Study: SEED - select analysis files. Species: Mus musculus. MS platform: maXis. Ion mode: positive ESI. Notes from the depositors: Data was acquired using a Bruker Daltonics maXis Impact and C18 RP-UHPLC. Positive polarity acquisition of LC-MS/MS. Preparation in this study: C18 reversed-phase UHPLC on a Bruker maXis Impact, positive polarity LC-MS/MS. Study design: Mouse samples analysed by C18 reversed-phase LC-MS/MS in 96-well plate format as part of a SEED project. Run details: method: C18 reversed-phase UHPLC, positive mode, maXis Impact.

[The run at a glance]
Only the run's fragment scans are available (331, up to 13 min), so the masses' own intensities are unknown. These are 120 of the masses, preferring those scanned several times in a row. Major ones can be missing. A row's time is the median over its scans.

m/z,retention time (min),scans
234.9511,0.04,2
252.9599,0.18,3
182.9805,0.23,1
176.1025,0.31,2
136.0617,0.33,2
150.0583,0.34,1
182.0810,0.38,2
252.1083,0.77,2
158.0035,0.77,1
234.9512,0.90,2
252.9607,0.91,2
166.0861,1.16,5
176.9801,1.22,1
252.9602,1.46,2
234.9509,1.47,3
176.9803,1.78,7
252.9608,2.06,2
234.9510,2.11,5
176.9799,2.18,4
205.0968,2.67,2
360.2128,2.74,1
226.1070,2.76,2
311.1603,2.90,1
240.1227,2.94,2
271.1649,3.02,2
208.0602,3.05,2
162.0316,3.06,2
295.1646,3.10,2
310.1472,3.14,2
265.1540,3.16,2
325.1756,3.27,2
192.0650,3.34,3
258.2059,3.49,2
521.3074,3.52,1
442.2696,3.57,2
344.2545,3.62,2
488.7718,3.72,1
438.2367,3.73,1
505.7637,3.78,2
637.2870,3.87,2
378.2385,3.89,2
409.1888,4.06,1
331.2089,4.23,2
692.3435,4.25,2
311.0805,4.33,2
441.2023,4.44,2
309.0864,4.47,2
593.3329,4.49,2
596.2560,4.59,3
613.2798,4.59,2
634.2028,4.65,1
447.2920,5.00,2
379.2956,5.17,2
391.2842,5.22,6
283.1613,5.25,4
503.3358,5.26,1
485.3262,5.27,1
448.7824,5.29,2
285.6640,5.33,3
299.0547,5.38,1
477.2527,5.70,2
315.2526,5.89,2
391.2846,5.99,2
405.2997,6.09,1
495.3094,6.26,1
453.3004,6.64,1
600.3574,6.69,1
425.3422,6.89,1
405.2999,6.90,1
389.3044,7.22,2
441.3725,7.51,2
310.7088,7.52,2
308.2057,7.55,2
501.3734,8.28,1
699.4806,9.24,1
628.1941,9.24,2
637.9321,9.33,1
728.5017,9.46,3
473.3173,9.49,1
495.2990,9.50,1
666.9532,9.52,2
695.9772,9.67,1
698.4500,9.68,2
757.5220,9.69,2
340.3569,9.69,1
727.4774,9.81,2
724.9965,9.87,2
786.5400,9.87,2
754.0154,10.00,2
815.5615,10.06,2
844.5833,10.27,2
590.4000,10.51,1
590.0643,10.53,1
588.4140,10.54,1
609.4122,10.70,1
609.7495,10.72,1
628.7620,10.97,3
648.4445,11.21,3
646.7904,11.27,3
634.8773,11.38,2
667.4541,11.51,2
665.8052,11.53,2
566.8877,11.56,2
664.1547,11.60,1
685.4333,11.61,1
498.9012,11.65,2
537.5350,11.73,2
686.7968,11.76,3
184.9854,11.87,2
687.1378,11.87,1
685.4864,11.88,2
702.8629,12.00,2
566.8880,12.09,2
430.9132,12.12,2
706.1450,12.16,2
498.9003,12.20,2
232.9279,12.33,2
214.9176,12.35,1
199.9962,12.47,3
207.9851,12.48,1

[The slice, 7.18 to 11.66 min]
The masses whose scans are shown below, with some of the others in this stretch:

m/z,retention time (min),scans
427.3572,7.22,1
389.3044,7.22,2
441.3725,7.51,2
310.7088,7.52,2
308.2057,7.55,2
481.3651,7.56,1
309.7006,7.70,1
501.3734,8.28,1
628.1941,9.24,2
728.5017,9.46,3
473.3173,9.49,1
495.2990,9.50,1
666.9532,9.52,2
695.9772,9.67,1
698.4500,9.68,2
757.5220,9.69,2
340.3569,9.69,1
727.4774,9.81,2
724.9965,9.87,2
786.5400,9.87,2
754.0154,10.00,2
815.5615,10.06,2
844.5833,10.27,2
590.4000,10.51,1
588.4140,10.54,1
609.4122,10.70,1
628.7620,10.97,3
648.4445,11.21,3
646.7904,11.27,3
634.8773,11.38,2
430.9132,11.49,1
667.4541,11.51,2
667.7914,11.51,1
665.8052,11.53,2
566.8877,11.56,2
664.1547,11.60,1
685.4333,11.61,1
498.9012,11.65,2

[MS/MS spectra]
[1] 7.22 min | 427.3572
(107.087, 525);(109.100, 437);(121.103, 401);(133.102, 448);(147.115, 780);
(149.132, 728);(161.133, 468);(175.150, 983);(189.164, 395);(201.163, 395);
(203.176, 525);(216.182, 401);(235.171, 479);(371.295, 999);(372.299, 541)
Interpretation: Best ion formula, uncertain: C29H47O2+.

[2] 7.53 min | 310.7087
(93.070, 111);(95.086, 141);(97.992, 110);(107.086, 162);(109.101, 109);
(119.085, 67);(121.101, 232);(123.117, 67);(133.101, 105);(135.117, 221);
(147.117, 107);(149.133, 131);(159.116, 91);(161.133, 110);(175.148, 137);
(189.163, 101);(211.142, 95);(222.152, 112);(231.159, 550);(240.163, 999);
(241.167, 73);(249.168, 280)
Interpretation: By mass alone: 109.101 C8H13+, 107.086 C8H11+, 93.070 C7H9+.

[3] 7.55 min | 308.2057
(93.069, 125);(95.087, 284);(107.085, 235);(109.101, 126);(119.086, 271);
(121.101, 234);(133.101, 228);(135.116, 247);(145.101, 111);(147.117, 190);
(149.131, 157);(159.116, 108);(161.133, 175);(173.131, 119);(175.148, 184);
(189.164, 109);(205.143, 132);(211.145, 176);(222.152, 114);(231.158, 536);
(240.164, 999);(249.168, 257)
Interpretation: By mass alone: 161.133 C12H17+, 159.116 C12H15+, 147.117 C11H15+, 145.101 C11H13+, 135.116 C10H15+, 133.101 C10H13+, 119.086 C9H11+, 109.101 C8H13+, 107.085 C8H11+.

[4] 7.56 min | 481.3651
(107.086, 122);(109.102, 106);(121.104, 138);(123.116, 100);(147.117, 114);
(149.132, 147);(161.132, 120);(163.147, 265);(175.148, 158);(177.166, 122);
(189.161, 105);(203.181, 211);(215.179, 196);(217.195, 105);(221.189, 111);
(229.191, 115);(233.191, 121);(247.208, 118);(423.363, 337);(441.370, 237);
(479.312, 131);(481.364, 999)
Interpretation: Best ion formula, uncertain: C30H50NaO3+. Estimated probability 0.66.
Peaks:
- 107.086 C8H11+
- 109.102 C8H13+
- 123.116 C9H15+
- 147.117 C11H15+
- 149.132 C11H17+
- 161.132 C12H17+
- 175.148 C13H19+
- 215.179 C16H23+
- 217.195 C16H25+
- 423.363 C30H47O+
- 481.364 precursor

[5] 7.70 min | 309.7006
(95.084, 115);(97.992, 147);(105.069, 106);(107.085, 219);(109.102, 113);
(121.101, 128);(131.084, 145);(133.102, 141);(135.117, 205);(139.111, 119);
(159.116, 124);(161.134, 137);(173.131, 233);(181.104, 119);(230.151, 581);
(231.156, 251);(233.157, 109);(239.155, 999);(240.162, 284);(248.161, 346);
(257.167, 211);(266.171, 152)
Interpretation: By mass alone: 107.085 C8H11+.

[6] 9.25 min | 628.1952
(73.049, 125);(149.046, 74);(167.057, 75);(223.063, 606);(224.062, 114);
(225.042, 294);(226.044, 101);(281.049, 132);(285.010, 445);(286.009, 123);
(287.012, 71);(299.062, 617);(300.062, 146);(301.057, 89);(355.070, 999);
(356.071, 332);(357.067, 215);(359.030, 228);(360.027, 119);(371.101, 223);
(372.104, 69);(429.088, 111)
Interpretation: By mass alone: 167.057 C6H7N4O2+, 149.046 C6H5N4O+.

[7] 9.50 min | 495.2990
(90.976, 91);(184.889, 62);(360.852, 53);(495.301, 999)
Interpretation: Ion formula C29H45NaO3P+; adduct and structure open. Another ion of the same compound would help confirm this.

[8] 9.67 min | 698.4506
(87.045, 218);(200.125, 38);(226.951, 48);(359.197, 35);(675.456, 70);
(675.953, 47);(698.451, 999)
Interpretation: Reads as siloxane background ion. A better scan would help confirm this. Estimated probability 0.93.

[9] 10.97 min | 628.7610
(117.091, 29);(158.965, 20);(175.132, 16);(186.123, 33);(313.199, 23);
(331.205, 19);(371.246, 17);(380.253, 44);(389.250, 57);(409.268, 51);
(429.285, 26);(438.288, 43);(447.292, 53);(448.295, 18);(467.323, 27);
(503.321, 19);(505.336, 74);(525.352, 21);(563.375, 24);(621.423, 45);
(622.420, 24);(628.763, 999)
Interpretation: Reads as inorganic or metal-containing ion. A better scan would help confirm this. Estimated probability 0.78.

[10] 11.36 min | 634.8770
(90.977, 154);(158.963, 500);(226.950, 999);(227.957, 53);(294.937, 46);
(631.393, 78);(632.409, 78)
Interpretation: Reads as salt cluster ion. Estimated probability 0.80.

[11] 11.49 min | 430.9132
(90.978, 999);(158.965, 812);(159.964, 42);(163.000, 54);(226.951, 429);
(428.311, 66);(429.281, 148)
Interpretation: Reads as salt cluster ion. Estimated probability 0.84.

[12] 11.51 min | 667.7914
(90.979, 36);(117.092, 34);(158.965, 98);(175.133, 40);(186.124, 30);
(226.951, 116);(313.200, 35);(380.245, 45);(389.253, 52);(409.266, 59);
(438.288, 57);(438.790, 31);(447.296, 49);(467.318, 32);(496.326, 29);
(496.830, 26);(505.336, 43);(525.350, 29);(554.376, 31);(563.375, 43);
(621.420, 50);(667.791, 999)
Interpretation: Reads as inorganic or metal-containing ion. A better scan would help confirm this. Estimated probability 0.78.

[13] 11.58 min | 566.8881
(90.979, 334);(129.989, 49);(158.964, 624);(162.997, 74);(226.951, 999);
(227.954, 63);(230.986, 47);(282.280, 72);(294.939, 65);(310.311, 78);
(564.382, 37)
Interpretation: Reads as salt cluster ion. Estimated probability 0.80.

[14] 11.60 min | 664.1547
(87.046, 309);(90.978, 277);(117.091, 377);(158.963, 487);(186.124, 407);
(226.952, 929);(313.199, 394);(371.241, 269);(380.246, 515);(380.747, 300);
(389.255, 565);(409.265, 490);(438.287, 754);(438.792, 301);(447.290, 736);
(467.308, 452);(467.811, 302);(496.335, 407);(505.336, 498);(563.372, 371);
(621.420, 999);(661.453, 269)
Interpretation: By mass alone: 117.091 C6H13O2+.

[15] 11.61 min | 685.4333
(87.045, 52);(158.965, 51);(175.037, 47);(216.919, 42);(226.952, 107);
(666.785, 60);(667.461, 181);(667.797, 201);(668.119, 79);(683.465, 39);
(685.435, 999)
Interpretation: Best ion formula, uncertain: C42H63NaO4P+. Another ion of the same compound would help confirm this.

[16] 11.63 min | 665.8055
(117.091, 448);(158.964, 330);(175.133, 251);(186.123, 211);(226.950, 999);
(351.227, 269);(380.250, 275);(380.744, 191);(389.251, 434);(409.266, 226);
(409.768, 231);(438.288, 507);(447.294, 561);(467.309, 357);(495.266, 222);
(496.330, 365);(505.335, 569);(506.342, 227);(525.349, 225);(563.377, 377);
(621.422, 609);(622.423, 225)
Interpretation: Reads as inorganic or metal-containing ion. A better scan would help confirm this. Estimated probability 0.69.

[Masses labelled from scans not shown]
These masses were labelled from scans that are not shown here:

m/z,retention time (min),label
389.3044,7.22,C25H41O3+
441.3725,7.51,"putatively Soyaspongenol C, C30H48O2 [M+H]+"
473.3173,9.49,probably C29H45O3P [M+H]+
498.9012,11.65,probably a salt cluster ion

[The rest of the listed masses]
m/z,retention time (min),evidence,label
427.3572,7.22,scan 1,tentatively C29H47O2+
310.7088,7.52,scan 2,unknown
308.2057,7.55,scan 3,unknown
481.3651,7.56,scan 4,tentatively C30H50NaO3+
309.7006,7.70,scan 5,unknown
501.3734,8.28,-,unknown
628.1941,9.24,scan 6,unknown
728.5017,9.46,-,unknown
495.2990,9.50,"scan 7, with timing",probably [M+Na]+ of the molecule that gives 473.3173 (C29H45O3P)
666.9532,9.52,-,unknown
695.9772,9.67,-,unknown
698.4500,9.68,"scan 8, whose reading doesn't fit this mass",unknown
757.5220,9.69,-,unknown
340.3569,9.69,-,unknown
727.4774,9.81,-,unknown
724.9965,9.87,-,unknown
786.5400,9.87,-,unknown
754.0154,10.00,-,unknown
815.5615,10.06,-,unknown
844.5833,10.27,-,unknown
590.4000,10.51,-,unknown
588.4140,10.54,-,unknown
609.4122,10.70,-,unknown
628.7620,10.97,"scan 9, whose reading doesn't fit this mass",unknown
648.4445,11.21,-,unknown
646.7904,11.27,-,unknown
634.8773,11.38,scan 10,probably a salt cluster ion
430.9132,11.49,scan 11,probably a salt cluster ion
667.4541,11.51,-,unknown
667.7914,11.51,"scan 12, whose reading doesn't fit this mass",unknown
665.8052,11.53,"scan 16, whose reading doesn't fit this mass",unknown
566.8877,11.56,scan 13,probably a salt cluster ion
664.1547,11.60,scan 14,unknown
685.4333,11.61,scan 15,tentatively C42H63NaO4P+

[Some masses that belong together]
- At 9.49 min, 2 masses probably come from one molecule, C29H45O3P: 473.3173 [M+H]+ and 495.2990 [M+Na]+.